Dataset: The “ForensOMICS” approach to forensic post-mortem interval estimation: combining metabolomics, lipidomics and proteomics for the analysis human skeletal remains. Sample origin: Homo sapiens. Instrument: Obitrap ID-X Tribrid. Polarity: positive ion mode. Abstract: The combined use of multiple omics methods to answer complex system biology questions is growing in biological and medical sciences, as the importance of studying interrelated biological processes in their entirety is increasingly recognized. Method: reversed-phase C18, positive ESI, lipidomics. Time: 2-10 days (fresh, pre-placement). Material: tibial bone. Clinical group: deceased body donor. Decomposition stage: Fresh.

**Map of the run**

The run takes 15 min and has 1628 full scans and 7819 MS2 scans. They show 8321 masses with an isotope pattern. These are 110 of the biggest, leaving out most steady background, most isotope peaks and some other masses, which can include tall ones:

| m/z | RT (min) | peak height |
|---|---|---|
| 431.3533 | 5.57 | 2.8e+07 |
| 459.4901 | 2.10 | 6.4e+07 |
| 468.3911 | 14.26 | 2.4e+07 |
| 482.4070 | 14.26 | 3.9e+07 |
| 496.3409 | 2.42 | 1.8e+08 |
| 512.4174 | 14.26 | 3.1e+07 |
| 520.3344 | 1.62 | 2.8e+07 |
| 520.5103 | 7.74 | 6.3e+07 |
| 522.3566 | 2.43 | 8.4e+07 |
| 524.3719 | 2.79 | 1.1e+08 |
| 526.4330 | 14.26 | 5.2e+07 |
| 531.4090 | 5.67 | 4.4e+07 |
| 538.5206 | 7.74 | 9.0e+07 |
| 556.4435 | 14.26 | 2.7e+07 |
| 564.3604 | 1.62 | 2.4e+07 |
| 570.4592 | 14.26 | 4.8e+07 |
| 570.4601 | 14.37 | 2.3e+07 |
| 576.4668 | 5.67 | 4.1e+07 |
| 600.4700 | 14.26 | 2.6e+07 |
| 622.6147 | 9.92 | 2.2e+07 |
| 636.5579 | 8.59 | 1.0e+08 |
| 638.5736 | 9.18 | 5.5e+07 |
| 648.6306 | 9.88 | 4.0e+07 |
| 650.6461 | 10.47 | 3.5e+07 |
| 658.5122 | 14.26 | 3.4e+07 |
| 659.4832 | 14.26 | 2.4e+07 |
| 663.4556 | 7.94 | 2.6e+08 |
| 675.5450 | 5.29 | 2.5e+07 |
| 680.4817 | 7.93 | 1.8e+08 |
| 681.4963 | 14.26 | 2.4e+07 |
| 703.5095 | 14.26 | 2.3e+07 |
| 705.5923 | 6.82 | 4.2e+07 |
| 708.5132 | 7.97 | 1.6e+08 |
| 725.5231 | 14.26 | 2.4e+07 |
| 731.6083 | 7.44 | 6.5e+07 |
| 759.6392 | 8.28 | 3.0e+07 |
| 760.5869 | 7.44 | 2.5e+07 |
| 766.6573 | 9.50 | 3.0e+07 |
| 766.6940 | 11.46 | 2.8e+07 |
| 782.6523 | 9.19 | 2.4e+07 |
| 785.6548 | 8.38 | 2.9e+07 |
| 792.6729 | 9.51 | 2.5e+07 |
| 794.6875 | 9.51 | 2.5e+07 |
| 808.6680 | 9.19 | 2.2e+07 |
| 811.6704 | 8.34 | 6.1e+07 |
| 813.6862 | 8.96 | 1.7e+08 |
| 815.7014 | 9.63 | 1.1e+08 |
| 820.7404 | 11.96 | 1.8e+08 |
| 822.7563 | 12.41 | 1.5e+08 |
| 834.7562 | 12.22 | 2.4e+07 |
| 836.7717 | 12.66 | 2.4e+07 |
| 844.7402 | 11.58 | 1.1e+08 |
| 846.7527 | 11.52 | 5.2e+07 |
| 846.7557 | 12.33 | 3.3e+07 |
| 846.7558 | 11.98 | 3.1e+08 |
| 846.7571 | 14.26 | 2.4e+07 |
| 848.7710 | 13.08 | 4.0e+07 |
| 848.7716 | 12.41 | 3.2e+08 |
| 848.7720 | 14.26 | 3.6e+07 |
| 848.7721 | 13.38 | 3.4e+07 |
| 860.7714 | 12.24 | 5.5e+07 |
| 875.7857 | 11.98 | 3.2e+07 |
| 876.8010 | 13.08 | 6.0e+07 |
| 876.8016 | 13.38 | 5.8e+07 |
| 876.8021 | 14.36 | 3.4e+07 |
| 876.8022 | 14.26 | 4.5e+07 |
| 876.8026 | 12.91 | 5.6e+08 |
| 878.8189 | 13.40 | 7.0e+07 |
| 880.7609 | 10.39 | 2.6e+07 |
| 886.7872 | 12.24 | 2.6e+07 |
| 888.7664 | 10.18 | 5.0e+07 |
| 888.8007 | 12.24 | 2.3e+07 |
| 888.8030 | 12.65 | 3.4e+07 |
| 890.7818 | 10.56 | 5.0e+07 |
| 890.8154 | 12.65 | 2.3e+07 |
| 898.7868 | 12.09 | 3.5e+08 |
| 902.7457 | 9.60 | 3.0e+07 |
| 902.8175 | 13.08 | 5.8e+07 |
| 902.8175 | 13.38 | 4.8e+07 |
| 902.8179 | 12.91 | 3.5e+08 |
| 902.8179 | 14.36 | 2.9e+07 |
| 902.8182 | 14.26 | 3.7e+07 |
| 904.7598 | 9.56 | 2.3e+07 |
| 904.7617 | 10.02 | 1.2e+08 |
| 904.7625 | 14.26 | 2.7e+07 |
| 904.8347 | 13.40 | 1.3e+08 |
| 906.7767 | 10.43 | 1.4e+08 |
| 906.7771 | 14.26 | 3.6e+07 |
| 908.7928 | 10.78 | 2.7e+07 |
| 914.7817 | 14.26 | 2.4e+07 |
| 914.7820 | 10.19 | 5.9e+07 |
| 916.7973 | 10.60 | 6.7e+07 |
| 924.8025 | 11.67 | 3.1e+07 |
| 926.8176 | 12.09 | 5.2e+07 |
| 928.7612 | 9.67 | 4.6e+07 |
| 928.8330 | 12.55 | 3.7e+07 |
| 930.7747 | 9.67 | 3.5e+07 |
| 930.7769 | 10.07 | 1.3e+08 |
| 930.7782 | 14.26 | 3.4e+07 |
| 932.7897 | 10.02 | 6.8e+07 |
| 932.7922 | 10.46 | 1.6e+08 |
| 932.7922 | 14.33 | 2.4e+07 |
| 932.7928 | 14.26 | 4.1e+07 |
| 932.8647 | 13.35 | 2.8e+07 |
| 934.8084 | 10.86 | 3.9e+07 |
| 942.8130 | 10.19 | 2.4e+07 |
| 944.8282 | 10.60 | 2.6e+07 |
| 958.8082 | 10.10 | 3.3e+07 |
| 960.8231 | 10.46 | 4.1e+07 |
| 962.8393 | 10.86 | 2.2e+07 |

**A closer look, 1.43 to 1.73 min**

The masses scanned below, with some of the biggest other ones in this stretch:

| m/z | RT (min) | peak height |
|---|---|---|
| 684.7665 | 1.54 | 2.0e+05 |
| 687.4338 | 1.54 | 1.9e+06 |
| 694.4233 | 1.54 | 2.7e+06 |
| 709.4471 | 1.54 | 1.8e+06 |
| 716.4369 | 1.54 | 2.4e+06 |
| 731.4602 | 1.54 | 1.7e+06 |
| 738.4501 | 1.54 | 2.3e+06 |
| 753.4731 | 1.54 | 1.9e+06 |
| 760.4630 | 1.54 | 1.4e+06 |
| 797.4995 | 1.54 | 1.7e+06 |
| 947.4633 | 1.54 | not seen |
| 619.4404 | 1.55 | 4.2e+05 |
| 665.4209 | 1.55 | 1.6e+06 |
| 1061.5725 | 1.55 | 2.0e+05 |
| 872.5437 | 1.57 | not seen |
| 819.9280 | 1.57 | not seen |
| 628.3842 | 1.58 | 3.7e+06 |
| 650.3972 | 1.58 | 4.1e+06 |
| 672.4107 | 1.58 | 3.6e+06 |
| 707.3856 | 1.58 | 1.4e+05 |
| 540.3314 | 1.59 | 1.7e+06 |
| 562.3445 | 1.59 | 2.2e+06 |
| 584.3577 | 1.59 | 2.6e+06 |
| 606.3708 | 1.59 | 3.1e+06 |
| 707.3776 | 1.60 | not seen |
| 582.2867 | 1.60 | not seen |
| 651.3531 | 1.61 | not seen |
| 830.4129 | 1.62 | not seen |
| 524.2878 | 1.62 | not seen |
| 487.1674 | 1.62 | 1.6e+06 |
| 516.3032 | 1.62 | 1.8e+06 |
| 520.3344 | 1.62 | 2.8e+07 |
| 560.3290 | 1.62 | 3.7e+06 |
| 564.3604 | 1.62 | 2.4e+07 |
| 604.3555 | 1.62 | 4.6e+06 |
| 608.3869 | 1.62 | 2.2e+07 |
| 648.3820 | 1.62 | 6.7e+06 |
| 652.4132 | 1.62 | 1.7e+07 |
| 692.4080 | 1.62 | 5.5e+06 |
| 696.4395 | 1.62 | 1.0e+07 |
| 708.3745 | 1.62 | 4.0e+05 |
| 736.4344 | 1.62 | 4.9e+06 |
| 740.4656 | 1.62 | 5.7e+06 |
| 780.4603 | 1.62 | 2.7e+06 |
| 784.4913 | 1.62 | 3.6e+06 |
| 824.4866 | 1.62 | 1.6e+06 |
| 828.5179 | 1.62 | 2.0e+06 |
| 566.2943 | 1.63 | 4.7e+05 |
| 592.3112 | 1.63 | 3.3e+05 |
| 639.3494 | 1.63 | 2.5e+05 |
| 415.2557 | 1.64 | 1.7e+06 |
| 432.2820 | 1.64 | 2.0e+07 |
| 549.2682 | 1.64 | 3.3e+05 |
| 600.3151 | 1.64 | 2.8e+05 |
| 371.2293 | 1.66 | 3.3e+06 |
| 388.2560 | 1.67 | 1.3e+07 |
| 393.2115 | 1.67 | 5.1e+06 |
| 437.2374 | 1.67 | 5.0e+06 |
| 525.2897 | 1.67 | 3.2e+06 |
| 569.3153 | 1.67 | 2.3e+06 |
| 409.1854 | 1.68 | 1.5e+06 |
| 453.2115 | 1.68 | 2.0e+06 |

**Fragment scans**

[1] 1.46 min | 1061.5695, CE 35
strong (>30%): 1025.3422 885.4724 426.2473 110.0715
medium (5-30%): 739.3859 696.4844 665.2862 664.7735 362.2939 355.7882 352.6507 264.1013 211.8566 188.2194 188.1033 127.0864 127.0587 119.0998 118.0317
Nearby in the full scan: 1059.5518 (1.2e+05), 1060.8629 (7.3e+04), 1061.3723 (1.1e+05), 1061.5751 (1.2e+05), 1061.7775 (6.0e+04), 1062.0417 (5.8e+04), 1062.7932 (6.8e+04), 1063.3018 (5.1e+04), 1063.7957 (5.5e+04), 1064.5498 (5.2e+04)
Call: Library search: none. Formula: undetermined. Fragments with one fitting formula: 127.0864 C6H11N2O+, 110.0715 C5H8N3+. The spectrum may be mixed.

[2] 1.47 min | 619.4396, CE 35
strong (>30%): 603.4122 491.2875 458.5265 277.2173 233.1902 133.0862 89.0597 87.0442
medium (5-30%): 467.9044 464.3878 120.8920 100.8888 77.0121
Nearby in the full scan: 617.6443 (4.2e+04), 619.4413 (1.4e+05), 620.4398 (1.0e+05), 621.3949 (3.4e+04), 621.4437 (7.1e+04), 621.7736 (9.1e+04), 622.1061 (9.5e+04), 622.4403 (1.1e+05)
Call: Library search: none. Formula: undetermined. Fragments with one fitting formula: 89.0597 C4H9O2+, 87.0442 C4H7O2+.

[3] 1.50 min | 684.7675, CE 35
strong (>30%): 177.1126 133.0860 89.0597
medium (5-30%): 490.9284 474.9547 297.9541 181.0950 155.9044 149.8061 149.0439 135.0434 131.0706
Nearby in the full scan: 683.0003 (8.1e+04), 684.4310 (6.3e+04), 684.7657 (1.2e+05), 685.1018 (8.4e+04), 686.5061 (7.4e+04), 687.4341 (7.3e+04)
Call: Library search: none. Formula: undetermined. Fragments with one fitting formula: 131.0706 C6H11O3+, 89.0597 C4H9O2+. The spectrum may be mixed.

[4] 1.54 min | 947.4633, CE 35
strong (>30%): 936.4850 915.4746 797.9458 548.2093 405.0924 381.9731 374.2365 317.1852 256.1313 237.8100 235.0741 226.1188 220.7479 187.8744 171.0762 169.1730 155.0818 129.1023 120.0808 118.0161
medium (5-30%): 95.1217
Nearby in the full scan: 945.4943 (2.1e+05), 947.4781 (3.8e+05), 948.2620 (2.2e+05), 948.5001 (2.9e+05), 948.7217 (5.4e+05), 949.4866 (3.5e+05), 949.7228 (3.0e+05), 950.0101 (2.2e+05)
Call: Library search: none. Formula: undetermined. Fragments with one fitting formula: 171.0762 C7H11N2O3+, 155.0818 C7H11N2O2+, 129.1023 C6H13N2O+, 120.0808 C8H10N+.

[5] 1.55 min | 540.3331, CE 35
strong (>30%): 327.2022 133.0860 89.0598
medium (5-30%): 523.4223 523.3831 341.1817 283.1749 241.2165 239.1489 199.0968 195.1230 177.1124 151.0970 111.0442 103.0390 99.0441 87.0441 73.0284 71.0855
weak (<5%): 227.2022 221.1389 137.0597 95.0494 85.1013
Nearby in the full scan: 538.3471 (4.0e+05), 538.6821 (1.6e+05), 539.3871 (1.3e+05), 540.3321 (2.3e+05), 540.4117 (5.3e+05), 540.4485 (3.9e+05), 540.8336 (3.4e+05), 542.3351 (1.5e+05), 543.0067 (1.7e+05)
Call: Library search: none. Formula: undetermined. Fragments with one fitting formula: 103.0390 C4H7O3+, 89.0598 C4H9O2+, 87.0441 C4H7O2+, 73.0284 C3H5O2+, 71.0855 C5H11+. The spectrum may be mixed.

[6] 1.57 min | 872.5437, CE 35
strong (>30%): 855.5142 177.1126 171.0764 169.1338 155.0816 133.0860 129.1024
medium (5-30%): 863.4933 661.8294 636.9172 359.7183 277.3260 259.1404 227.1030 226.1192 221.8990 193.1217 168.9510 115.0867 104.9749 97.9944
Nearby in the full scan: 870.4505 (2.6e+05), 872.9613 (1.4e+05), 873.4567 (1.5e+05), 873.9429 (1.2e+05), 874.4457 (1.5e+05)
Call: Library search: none. Formula: undetermined. Losses from the precursor: NH3 to 855.5142. Fragments with one fitting formula: 171.0764 C7H11N2O3+, 169.1338 C9H17N2O+, 155.0816 C7H11N2O2+, 129.1024 C6H13N2O+, 115.0867 C5H11N2O+.

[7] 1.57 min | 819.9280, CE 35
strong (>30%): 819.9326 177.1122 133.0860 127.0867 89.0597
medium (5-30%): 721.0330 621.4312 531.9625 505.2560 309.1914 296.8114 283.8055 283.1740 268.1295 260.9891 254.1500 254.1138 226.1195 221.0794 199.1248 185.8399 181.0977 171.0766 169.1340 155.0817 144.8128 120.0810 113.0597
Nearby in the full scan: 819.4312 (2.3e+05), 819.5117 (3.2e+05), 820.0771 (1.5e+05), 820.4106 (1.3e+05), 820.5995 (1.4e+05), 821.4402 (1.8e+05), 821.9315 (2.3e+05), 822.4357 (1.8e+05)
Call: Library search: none. Formula: undetermined. Fragments with one fitting formula: 171.0766 C7H11N2O3+, 169.1340 C9H17N2O+, 155.0817 C7H11N2O2+, 127.0867 C6H11N2O+, 89.0597 C4H9O2+.

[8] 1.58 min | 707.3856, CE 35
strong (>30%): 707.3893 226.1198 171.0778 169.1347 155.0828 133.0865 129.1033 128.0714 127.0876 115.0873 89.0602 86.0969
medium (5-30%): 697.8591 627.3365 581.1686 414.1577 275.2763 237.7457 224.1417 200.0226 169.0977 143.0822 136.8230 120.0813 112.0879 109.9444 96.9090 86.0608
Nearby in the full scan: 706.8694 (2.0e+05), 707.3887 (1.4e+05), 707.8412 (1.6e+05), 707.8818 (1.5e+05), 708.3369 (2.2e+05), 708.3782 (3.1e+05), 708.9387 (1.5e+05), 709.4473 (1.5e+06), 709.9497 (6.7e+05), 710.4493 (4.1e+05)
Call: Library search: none. Formula: undetermined. Fragments with one fitting formula: 143.0822 C6H11N2O2+, 120.0813 C8H10N+, 115.0873 C5H11N2O+, 89.0602 C4H9O2+, 86.0969 C5H12N+. The spectrum may be mixed.

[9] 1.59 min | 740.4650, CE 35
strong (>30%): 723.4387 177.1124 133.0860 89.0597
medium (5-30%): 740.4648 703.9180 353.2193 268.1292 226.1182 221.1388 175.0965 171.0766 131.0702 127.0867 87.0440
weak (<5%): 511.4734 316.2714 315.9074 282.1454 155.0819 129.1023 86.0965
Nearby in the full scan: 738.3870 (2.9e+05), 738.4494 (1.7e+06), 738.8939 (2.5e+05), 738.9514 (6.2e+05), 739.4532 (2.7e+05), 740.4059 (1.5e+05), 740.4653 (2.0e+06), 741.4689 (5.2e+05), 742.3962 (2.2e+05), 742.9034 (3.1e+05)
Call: [M+NH4]+ of C32H66O17; best candidate, uncertain: HO-PEG16-OH, OCCOCCOCCOCCOCCOCCOCCOCCOCCOCCOCCOCCOCCOCCOCCOCCO. Estimated probability 0.66. Class: Organooxygen compounds.
Chance of each structure for C32H66O17 [M+NH4]+: 66% HO-PEG16-OH, OCCOCCOCCOCCOCCOCCOCCOCCOCCOCCOCCOCCOCCOCCOCCOCCO; 34% not listed

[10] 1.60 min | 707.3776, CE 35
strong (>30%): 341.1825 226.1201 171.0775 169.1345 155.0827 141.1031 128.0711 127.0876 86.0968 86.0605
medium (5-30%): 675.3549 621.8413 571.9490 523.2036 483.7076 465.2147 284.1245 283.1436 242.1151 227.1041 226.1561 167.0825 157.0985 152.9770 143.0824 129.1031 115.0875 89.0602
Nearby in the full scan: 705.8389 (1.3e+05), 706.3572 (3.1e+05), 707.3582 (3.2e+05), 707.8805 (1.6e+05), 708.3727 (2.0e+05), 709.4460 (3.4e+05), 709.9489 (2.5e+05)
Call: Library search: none. Formula: undetermined. Fragments with one fitting formula: 128.0711 C6H10NO2+, 89.0602 C4H9O2+, 86.0968 C5H12N+, 86.0605 C4H8NO+.

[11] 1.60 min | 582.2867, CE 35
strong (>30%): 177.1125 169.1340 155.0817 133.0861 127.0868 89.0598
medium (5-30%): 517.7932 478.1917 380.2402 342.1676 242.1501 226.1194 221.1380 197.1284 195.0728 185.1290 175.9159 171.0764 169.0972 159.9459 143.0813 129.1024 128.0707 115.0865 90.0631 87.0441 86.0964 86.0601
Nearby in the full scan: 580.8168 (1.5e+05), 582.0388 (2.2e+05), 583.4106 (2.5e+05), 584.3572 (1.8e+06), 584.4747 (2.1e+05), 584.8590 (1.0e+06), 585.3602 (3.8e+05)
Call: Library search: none. Formula: undetermined. Fragments with one fitting formula: 169.1340 C9H17N2O+, 155.0817 C7H11N2O2+, 129.1024 C6H13N2O+, 127.0868 C6H11N2O+, 89.0598 C4H9O2+.

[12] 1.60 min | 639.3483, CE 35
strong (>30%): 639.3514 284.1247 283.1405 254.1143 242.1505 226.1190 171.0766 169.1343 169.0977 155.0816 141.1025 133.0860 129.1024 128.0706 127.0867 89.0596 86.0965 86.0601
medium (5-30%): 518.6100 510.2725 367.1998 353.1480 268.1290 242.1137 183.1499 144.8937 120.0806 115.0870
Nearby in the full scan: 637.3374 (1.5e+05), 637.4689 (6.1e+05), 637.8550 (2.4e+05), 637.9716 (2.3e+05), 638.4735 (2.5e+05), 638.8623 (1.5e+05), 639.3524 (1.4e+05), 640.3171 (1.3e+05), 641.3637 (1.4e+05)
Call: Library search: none. Formula: undetermined. Fragments with one fitting formula: 155.0816 C7H11N2O2+, 129.1024 C6H13N2O+, 127.0867 C6H11N2O+, 86.0965 C5H12N+, 86.0601 C4H8NO+. The spectrum may be mixed.

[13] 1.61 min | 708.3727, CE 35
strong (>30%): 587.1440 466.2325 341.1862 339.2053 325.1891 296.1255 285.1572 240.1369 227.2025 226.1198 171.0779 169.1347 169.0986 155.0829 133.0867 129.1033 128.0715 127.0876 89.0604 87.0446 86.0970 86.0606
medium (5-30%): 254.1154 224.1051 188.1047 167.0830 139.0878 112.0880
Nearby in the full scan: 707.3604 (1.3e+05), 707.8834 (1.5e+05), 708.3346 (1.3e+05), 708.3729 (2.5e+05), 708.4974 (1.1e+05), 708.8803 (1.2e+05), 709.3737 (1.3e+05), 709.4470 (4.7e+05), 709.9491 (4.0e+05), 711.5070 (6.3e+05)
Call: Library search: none. Formula: undetermined. Fragments with one fitting formula: 87.0446 C4H7O2+, 86.0970 C5H12N+, 86.0606 C4H8NO+. The spectrum may be mixed.

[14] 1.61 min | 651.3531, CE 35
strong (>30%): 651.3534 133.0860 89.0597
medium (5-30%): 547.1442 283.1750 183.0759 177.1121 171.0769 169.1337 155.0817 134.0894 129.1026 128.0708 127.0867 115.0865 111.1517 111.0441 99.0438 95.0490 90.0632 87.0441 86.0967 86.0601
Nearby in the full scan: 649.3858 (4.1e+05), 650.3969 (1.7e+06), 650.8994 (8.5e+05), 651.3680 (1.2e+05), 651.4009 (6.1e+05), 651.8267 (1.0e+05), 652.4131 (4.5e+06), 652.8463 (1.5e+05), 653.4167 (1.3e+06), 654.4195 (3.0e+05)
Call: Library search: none. Formula: undetermined. Fragments with one fitting formula: 129.1026 C6H13N2O+, 127.0867 C6H11N2O+, 89.0597 C4H9O2+, 87.0441 C4H7O2+, 86.0601 C4H8NO+.

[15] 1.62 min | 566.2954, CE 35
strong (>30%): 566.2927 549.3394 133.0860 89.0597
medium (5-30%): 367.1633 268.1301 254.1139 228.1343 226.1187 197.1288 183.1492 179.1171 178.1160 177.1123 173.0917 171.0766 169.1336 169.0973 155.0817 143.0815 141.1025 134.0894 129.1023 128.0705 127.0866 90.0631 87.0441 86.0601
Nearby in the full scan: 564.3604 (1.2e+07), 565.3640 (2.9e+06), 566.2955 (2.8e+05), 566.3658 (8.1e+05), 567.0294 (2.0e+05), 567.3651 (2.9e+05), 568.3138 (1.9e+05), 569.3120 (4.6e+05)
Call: Best ion formula, uncertain: C25H40N7O8+. This ion alone may not settle the call. Estimated probability 0.73. The spectrum may be mixed.

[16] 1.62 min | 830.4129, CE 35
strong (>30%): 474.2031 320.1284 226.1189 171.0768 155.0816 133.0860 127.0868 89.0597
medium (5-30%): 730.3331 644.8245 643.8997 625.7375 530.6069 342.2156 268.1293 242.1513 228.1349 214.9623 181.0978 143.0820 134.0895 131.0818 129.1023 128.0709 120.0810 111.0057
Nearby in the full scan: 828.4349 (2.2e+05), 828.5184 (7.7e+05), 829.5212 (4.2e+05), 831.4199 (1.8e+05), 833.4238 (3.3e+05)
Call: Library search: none. Formula: undetermined. Fragments with one fitting formula: 171.0768 C7H11N2O3+, 155.0816 C7H11N2O2+, 131.0818 C5H11N2O2+, 127.0868 C6H11N2O+, 89.0597 C4H9O2+.

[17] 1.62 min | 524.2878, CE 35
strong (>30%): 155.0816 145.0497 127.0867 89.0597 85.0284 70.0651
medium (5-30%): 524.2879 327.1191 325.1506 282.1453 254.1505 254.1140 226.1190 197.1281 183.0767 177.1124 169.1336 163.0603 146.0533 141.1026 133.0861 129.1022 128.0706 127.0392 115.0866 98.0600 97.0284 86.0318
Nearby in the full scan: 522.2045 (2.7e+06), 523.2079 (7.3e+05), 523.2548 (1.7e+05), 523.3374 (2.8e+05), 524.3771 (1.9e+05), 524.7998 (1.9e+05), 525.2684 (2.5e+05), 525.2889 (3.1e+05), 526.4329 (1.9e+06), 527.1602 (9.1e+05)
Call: Best ion formula, uncertain: C27H42NO9+. This spectrum alone may not be enough to confirm it. Estimated probability 0.59.

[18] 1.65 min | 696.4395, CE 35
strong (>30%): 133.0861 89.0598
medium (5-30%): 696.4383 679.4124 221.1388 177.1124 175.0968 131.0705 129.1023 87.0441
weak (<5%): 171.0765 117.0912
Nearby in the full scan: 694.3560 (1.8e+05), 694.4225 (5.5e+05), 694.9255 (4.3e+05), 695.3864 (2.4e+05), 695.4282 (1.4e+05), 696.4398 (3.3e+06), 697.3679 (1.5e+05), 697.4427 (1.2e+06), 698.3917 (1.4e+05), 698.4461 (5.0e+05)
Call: Likely HO-PEG15-OH, OCCOCCOCCOCCOCCOCCOCCOCCOCCOCCOCCOCCOCCOCCOCCO (C30H62O16, [M+NH4]+). Estimated probability 0.87. Class: Organooxygen compounds.
Chance of each structure for C30H62O16 [M+NH4]+: 87% HO-PEG15-OH, OCCOCCOCCOCCOCCOCCOCCOCCOCCOCCOCCOCCOCCOCCOCCO; 13% not listed

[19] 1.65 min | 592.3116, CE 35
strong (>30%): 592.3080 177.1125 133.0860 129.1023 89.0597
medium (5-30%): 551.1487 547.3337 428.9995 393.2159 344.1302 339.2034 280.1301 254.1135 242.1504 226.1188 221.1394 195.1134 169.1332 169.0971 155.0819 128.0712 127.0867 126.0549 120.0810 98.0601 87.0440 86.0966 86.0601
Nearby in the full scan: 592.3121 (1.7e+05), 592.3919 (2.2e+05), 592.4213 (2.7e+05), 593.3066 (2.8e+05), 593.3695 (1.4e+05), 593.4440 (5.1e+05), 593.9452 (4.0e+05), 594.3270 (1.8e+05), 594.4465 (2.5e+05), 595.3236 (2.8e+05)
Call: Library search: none. Formula: undetermined. Fragments with one fitting formula: 129.1023 C6H13N2O+, 98.0601 C5H8NO+, 89.0597 C4H9O2+, 87.0440 C4H7O2+, 86.0601 C4H8NO+. The spectrum may be mixed.

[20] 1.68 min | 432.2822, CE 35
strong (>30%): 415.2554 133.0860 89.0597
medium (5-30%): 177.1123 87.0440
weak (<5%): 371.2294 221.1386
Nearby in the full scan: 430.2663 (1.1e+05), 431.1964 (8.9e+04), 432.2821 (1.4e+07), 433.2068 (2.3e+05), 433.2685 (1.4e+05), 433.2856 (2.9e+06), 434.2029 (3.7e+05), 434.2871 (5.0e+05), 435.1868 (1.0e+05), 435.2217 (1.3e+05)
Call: [M+NH4]+ of C18H38O10; best candidate, uncertain: Nonaethylene glycol, OCCOCCOCCOCCOCCOCCOCCOCCOCCO. Estimated probability 0.61. Class: Organooxygen compounds.
Chance of each structure for C18H38O10 [M+NH4]+: 61% Nonaethylene glycol, OCCOCCOCCOCCOCCOCCOCCOCCOCCO; 39% not listed

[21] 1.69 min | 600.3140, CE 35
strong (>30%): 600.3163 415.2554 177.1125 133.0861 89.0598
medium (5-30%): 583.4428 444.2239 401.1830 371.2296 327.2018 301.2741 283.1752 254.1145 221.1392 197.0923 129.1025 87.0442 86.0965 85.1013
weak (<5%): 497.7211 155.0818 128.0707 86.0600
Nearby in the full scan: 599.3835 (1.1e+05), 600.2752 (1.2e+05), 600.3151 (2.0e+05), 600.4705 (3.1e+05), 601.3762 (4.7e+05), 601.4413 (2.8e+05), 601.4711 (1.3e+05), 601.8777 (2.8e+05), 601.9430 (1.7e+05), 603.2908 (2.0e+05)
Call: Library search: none. Formula: undetermined. Fragments with one fitting formula: 129.1025 C6H13N2O+, 89.0598 C4H9O2+, 87.0442 C4H7O2+, 86.0965 C5H12N+, 85.1013 C6H13+. The spectrum may be mixed.

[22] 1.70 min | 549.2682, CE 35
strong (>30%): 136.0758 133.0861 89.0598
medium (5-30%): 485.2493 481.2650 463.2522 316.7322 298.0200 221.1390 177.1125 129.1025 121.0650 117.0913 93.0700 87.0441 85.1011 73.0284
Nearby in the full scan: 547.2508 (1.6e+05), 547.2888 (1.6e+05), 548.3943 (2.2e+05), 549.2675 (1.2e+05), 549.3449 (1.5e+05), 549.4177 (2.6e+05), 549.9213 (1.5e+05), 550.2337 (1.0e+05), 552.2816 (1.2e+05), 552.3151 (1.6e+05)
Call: Best ion formula, uncertain: C25H37N6O8+. Estimated probability 0.82. The spectrum may be mixed.

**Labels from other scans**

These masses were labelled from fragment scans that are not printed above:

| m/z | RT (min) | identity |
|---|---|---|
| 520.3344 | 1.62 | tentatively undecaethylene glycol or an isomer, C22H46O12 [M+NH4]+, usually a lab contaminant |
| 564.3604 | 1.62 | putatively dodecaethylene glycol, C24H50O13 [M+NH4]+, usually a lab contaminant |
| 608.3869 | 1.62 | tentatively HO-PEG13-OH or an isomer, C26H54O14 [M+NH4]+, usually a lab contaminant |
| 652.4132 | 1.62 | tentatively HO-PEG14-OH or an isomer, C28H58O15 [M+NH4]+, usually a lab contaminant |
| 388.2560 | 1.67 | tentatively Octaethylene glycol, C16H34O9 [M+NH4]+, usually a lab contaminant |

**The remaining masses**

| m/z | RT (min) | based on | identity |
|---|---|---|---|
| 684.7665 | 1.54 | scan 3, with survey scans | probably an isotope peak of 684.4324 |
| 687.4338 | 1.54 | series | likely an ethoxylated polymer, in a series with steps of C2H4O |
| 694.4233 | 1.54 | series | likely an ethoxylated polymer, in a series with steps of C2H4O |
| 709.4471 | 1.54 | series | likely an ethoxylated polymer, in a series with steps of C2H4O |
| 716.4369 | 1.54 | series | likely an ethoxylated polymer, in a series with steps of C2H4O |
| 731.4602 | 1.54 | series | likely an ethoxylated polymer, in a series with steps of C2H4O |
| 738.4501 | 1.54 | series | likely an ethoxylated polymer, in a series with steps of C2H4O |
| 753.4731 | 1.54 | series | likely an ethoxylated polymer, in a series with steps of C2H4O |
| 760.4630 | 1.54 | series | likely an ethoxylated polymer, in a series with steps of C2H4O |
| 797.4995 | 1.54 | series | likely an ethoxylated polymer, in a series with steps of C2H4O |
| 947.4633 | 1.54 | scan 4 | unknown |
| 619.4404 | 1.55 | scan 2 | unknown |
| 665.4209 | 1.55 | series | likely an ethoxylated polymer, in a series with steps of C2H4O |
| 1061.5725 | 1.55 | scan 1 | unknown |
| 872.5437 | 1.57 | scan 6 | unknown |
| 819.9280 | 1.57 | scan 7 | unknown |
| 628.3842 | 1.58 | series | likely an ethoxylated polymer, in a series with steps of C2H4O |
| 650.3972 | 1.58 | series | likely an ethoxylated polymer, in a series with steps of C2H4O |
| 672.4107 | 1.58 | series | likely an ethoxylated polymer, in a series with steps of C2H4O |
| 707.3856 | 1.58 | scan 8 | unknown |
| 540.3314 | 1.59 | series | likely an ethoxylated polymer, in a series with steps of C2H4O |
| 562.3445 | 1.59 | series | likely an ethoxylated polymer, in a series with steps of C2H4O |
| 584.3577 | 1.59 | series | likely an ethoxylated polymer, in a series with steps of C2H4O |
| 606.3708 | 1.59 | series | likely an ethoxylated polymer, in a series with steps of C2H4O |
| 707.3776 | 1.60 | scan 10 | unknown |
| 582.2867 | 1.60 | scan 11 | unknown |
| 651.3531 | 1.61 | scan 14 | unknown |
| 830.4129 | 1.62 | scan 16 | unknown |
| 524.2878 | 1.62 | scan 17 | tentatively C27H42NO9+ (not in the survey scan, so doubtful) |
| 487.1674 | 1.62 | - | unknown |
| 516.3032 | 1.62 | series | likely an ethoxylated polymer, in a series with steps of C2H4O |
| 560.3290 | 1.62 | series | likely an ethoxylated polymer, in a series with steps of C2H4O |
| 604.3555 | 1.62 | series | likely an ethoxylated polymer, in a series with steps of C2H4O |
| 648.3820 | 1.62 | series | likely an ethoxylated polymer, in a series with steps of C2H4O |
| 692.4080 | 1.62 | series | likely an ethoxylated polymer, in a series with steps of C2H4O |
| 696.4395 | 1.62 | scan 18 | likely HO-PEG15-OH, C30H62O16 [M+NH4]+, usually a lab contaminant |
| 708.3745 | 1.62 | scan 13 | unknown |
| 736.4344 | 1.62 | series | likely an ethoxylated polymer, in a series with steps of C2H4O |
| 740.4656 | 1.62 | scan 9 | tentatively HO-PEG16-OH, C32H66O17 [M+NH4]+, usually a lab contaminant |
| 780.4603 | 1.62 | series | likely an ethoxylated polymer, in a series with steps of C2H4O |
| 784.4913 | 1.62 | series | likely an ethoxylated polymer, in a series with steps of C2H4O |
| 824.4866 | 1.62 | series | likely an ethoxylated polymer, in a series with steps of C2H4O |
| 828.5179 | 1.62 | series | likely an ethoxylated polymer, in a series with steps of C2H4O |
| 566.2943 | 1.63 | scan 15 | tentatively C25H40N7O8+ (the spectrum may be mixed) |
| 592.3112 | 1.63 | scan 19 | unknown |
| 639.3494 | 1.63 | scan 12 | unknown |
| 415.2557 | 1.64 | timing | probably [M+H]+ of the molecule that gives 432.2820 (tentatively Nonaethylene glycol), usually a lab contaminant |
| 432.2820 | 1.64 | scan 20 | tentatively Nonaethylene glycol, C18H38O10 [M+NH4]+, usually a lab contaminant |
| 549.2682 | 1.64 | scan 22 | tentatively C25H37N6O8+ (the spectrum may be mixed) |
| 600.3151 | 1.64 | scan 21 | unknown |
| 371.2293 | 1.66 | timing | probably [M+H]+ of the molecule that gives 388.2560 (tentatively Octaethylene glycol), usually a lab contaminant |
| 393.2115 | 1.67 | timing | probably [M+Na]+ of the molecule that gives 388.2560 (tentatively Octaethylene glycol), usually a lab contaminant |
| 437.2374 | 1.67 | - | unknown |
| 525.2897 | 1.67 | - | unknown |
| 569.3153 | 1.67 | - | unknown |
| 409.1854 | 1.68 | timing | probably [M+K]+ of the molecule that gives 388.2560 (tentatively Octaethylene glycol), usually a lab contaminant |
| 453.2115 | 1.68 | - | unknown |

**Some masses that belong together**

- At 1.64 min, 2 masses probably come from one molecule, tentatively Nonaethylene glycol (C18H38O10), usually a lab contaminant: 432.2820 [M+NH4]+ and 415.2557 [M+H]+.
- At 1.67 min, 4 masses probably come from one molecule, tentatively Octaethylene glycol (C16H34O9), usually a lab contaminant: 388.2560 [M+NH4]+, 371.2293 [M+H]+, 393.2115 [M+Na]+ and 409.1854 [M+K]+.